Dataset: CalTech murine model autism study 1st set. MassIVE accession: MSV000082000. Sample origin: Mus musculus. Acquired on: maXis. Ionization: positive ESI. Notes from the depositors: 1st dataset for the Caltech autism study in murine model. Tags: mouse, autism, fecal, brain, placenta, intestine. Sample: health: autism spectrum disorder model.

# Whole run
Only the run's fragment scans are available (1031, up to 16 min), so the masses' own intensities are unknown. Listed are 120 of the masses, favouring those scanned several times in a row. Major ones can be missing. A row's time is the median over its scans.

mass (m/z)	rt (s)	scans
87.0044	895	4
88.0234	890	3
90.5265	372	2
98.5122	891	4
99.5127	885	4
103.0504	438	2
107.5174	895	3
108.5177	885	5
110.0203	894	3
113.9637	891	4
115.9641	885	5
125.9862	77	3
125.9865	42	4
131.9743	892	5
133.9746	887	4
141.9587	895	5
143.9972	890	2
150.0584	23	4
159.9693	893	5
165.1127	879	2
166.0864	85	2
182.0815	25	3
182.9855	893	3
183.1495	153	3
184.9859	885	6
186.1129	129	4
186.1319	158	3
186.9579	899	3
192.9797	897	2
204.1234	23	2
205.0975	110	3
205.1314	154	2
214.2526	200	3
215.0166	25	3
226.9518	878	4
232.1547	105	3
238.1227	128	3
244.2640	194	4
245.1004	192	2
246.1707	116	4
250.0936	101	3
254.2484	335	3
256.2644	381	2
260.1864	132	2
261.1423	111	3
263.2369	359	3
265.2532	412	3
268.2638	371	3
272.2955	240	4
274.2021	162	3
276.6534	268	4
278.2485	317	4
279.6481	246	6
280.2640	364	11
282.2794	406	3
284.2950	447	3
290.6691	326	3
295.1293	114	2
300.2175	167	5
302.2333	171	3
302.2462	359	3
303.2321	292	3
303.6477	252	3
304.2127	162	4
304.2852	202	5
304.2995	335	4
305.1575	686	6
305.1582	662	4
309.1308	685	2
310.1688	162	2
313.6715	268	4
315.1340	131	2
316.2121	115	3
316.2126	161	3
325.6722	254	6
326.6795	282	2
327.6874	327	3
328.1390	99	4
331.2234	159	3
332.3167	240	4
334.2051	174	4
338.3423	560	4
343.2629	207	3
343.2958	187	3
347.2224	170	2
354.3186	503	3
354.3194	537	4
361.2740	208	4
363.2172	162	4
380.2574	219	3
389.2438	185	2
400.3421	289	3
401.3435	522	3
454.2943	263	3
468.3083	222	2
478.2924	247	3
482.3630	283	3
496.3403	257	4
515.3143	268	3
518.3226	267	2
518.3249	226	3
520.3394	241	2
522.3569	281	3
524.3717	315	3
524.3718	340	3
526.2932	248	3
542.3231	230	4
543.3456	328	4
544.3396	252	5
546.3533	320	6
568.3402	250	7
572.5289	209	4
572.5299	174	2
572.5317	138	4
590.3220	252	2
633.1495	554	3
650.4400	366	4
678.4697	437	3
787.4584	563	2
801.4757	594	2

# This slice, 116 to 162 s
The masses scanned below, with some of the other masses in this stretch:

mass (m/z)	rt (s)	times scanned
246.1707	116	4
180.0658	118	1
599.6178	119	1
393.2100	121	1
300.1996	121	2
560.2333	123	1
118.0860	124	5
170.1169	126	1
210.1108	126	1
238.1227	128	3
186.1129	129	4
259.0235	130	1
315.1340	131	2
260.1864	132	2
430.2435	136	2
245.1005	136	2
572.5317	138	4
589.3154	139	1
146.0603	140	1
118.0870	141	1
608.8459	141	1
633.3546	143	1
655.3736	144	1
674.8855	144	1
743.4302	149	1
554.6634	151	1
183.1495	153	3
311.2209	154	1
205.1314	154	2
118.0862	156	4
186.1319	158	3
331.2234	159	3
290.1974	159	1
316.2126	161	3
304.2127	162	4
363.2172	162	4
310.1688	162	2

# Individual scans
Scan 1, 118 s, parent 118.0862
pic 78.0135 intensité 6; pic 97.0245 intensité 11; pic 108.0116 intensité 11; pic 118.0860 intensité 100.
Ion formula C5H12NO2+; adduct and structure open.

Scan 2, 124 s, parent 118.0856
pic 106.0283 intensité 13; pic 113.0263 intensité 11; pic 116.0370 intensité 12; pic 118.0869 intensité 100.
Best ion formula, uncertain: C5H12NO2+.

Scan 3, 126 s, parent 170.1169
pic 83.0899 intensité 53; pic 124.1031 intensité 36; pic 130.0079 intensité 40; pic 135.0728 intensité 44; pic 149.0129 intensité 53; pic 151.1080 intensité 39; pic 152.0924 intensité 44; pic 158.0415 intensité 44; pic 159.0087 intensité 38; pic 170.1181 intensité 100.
Ion formula C9H16NO2+; adduct and structure open. A better scan would help confirm this. Much of the strong signal is not assigned to this ion.

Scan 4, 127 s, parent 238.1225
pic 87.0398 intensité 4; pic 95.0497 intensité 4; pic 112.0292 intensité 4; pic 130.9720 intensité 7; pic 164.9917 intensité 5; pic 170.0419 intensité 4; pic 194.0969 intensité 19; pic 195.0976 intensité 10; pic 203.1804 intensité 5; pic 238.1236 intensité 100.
Best ion formula, uncertain: C16H16NO+.

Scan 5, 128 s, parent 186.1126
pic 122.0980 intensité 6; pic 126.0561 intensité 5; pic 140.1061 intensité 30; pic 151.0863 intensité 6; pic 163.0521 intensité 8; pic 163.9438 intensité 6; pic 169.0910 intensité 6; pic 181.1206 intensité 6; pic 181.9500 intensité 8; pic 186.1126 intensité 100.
Ion C9H16NO3+, likely [M+H]+ of C9H15NO3; structure open.

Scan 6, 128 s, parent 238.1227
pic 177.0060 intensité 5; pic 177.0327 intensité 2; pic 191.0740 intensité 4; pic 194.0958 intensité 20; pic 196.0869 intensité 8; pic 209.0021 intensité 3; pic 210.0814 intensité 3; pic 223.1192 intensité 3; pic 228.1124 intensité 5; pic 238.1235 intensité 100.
Best ion formula, uncertain: C16H16NO+. (p = 0.73).
Peak assignments:
- 238.1235 = C16H16NO+ precursor
- 196.0869 = C14H12O+•
- 194.0958 = C14H12N+ (C2H4O lost)
- 191.0740 = C14H9N+•

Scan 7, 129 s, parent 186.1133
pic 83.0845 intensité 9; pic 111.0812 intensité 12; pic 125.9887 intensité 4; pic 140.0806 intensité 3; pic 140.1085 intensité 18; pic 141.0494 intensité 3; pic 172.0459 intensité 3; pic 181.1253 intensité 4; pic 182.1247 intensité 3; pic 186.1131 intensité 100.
Ion C9H16NO3+, likely [M+H]+ of C9H15NO3; structure open.

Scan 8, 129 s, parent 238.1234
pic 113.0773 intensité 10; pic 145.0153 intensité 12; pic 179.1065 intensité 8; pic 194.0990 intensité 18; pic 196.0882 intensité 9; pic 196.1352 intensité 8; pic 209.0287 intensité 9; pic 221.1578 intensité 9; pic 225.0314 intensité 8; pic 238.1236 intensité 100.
Best ion formula, uncertain: C16H16NO+. A better scan would help confirm this.

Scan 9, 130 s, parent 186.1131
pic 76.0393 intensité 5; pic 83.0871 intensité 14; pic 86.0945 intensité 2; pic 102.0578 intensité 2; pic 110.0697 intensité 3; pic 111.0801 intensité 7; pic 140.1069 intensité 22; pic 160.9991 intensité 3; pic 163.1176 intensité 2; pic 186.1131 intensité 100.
Ion C9H16NO3+, likely [M+H]+ of C9H15NO3; structure open. (p = 0.88). Likely class: Carboxylic acids and derivatives.
Peak assignments:
- 186.1131 = C9H16NO3+ precursor
- 140.1069 = C8H14NO+ (CH2O2 lost)
- 111.0801 = C7H11O+ (C2H5NO2 lost)
- 76.0393 = C2H6NO2+

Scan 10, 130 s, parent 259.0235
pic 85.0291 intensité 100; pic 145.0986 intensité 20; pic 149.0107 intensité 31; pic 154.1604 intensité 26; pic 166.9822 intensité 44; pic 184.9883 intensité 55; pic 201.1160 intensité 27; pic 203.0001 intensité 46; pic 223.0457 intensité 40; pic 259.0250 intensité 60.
Likely iron adduct ion: FeC9H15O5+. A better scan would help confirm this. (p = 0.60)

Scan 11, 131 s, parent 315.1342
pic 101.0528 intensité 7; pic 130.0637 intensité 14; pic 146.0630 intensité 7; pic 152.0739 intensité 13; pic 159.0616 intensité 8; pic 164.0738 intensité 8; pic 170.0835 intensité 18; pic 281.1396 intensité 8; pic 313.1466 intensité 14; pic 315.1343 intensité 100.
Best ion formula, uncertain: C17H19N2O4+.

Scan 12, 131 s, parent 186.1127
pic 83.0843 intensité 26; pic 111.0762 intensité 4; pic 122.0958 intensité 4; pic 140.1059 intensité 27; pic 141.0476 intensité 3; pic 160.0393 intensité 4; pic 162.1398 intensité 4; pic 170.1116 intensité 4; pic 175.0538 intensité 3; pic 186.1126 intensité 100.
Ion C9H16NO3+, likely [M+H]+ of C9H15NO3; structure open.

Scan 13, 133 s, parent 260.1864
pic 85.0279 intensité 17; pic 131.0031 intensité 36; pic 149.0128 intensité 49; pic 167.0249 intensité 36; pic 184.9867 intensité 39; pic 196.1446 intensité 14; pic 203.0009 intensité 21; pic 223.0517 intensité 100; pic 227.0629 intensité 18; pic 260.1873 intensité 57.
Ion formula C13H26NO4+; adduct and structure open. A better scan would help confirm this. Much of the strong signal is not assigned to this ion.

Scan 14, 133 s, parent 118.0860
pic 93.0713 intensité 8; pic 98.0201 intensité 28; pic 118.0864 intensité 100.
Best ion formula, uncertain: C5H12NO2+. A better scan would help confirm this.

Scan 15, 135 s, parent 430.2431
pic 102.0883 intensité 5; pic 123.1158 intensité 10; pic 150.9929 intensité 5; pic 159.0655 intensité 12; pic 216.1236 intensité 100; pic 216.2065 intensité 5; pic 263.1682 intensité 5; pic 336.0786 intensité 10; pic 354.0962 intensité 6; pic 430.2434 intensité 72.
Best ion formula, uncertain: C21H36NO8+. A better scan would help confirm this. (p = 0.82).
Peak assignments:
- 430.2434 = C21H36NO8+ precursor
- 216.1236 = C10H18NO4+
- 159.0655 = C7H11O4+
- 123.1158 = C9H15+

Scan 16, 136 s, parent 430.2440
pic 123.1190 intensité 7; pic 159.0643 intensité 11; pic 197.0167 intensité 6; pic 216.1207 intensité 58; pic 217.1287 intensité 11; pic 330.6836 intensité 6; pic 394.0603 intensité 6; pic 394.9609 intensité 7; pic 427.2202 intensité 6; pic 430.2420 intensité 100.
Best ion formula, uncertain: C21H36NO8+. A better scan would help confirm this.

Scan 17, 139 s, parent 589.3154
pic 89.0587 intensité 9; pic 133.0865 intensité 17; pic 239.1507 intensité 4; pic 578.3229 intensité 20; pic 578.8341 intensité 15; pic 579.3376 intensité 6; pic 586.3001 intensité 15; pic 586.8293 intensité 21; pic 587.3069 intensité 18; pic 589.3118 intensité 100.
Low-mass fragments fit 133.0865 C6H13O3+, 89.0587 C4H9O2+. Commonly read as 133.0865 (polyethylene glycol unit), 89.0587 (polyethylene glycol unit), though other structures fit. No confident formula. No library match.

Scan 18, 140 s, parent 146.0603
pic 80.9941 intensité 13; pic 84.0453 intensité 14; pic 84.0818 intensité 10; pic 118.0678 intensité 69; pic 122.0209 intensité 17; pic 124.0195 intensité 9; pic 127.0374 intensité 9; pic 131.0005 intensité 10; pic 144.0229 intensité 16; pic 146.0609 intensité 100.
Ion formula C9H8NO+; adduct and structure open. A better scan would help confirm this.

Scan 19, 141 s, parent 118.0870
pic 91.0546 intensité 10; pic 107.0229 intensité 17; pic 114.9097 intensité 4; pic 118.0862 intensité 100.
Best ion formula, uncertain: C5H12NO2+. A better scan would help confirm this.

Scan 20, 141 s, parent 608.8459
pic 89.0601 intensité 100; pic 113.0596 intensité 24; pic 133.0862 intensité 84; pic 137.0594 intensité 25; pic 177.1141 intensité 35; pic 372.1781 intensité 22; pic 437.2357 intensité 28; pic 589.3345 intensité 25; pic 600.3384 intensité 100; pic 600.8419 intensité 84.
Low-mass fragments fit 89.0601 C4H9O2+. Commonly read as 89.0601 (polyethylene glycol unit), though other structures fit. No confident formula. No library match.

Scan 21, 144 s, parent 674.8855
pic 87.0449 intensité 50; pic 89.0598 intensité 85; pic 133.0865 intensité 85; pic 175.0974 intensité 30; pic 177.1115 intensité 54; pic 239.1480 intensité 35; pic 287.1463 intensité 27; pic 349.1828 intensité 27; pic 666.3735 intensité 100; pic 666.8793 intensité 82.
Low-mass fragments fit 133.0865 C6H13O3+, 89.0598 C4H9O2+, 87.0449 C4H7O2+. Commonly read as 133.0865 (polyethylene glycol unit), 89.0598 (polyethylene glycol unit), though other structures fit. No confident formula. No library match.

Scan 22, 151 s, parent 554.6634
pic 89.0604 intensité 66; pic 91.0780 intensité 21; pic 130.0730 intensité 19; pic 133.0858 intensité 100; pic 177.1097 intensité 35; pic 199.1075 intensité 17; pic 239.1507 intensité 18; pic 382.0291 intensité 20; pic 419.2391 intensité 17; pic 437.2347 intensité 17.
Low-mass fragments fit 89.0604 C4H9O2+. Commonly read as 89.0604 (polyethylene glycol unit), though other structures fit. No confident formula. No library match.

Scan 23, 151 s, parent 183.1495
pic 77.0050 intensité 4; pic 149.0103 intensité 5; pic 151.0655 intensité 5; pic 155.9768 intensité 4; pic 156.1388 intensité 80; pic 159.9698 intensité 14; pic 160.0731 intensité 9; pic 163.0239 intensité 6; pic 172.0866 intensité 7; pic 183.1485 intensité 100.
Ion C10H19N2O+, likely [M+H]+ of C10H18N2O; structure open. A better scan would help confirm this. (p = 0.92).
Peak assignments:
- 183.1485 = C10H19N2O+ precursor
- 156.1388 = C9H18NO+ (HCN lost)

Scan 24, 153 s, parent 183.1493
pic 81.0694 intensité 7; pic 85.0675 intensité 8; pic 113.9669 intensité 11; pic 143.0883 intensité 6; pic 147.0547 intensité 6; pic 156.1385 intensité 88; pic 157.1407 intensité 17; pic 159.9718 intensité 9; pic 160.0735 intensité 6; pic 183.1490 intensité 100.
Ion C10H19N2O+, likely [M+H]+ of C10H18N2O; structure open. A better scan would help confirm this. (p = 0.92).
Peak assignments:
- 183.1490 = C10H19N2O+ precursor
- 156.1385 = C9H18NO+ (HCN lost)
- 81.0694 = C6H9+

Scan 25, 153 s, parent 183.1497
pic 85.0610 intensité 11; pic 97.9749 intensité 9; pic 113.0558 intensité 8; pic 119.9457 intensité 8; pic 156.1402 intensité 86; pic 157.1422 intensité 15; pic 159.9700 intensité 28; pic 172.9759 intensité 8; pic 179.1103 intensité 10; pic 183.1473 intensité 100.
Neutral losses: HCN to 156.1402. No confident formula. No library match.

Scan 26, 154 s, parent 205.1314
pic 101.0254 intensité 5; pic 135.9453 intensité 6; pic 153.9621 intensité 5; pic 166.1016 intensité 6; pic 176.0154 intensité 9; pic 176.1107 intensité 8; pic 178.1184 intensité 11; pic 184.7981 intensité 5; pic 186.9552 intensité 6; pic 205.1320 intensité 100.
Appears at about the same time as scan 23, and the two masses fit one molecule, C10H18N2O, as [M+H]+ there and [M+Na]+ here. That would make the ion C10H18N2NaO+.

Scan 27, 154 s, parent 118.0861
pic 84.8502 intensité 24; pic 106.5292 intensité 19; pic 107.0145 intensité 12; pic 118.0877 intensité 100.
Best ion formula, uncertain: C5H12NO2+. A better scan would help confirm this.

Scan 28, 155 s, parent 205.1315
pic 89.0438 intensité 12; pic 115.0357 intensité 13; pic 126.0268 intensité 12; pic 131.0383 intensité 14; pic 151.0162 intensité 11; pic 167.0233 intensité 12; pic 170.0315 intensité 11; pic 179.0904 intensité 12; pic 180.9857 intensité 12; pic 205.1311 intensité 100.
Comes out with scan 23, and together they fit one molecule, C10H18N2O, as [M+H]+ there and [M+Na]+ here. The ion is then C10H18N2NaO+.

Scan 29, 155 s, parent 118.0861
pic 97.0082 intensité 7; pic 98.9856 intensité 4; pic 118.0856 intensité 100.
Best ion formula, uncertain: C5H12NO2+. A better scan would help confirm this.

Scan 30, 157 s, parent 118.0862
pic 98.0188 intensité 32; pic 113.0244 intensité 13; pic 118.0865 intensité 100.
Ion formula C5H12NO2+; adduct and structure open.

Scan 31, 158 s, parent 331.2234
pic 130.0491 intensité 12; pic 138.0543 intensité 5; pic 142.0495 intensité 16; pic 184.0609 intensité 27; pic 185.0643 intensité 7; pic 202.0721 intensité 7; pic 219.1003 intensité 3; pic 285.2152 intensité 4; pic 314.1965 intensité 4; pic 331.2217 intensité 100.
Ion C16H31N2O5+, likely [M+H]+ of C16H30N2O5; structure open. (p = 0.87). Likely class: Carboxylic acids and derivatives.
Possible structures for C16H30N2O5 [M+H]+ (probability):
- 0.10 CCCCC(CC)COC(=O)CCNC(CCC(N)=O)C(=O)O (in silico)
- 0.03 CCCCCCCCOC(=O)CCNC(CCC(N)=O)C(=O)O (in silico)
- 0.87 other
Peak assignments:
- 331.2217 = C16H31N2O5+ precursor
- 314.1965 = C16H28NO5+ (NH3 lost)
- 285.2152 = C15H29N2O3+ (CH2O2 lost)
- 202.0721 = C8H12NO5+
- 142.0495 = C6H8NO3+
- 138.0543 = C7H8NO2+
- 130.0491 = C5H8NO3+

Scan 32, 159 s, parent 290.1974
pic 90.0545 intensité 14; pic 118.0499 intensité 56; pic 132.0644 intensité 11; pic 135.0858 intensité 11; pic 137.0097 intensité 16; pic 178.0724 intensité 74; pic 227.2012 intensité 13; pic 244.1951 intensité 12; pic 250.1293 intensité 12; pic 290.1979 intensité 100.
Ion C14H28NO5+, likely [M+H]+ of C14H27NO5; structure open. A better scan would help confirm this. (p = 0.76).
Peak assignments:
- 290.1979 = C14H28NO5+ precursor
- 178.0724 = C6H12NO5+
- 132.0644 = C5H10NO3+
- 118.0499 = C4H8NO3+
- 90.0545 = C3H8NO2+

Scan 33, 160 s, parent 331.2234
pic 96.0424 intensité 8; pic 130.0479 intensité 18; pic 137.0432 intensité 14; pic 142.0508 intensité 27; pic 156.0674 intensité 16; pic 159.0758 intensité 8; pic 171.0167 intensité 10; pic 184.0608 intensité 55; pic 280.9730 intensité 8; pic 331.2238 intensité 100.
Ion formula C16H31N2O5+; adduct and structure open. A better scan would help confirm this.

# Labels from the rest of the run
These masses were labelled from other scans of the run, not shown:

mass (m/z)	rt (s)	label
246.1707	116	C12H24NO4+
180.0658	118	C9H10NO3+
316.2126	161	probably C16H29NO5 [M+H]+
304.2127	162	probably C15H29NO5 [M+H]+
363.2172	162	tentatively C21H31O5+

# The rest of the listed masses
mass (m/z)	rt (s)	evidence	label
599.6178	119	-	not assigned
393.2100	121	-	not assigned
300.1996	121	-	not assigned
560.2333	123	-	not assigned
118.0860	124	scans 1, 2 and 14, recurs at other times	probably C5H12NO2+ (perhaps background, or a peak's tail)
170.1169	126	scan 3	probably C9H16NO2+ (the spectrum may be mixed)
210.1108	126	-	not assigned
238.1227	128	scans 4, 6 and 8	tentatively C16H16NO+
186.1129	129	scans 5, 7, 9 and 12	probably C9H15NO3 [M+H]+
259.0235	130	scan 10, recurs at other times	probably an iron adduct ion (perhaps background, or a peak's tail)
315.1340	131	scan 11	tentatively C17H19N2O4+
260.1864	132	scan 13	probably C13H26NO4+ (the spectrum may be mixed)
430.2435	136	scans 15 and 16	tentatively C21H36NO8+
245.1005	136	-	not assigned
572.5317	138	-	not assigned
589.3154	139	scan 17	not assigned
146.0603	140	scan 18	probably C9H8NO+
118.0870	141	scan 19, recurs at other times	tentatively C5H12NO2+ (perhaps background, or a peak's tail)
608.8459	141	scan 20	not assigned
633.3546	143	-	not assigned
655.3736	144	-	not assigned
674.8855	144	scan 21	not assigned
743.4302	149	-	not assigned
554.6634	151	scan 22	not assigned
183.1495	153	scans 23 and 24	probably C10H18N2O [M+H]+
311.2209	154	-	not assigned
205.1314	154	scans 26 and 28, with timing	probably [M+Na]+ of the molecule that gives 183.1495 (C10H18N2O)
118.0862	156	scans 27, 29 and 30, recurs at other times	tentatively C5H12NO2+ (perhaps background, or a peak's tail)
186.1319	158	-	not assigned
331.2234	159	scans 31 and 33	probably C16H30N2O5 [M+H]+
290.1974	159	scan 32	probably C14H27NO5 [M+H]+
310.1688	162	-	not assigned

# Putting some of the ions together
- At 153 s, 2 masses probably come from one molecule, C10H18N2O: 183.1495 [M+H]+ and 205.1314 [M+Na]+.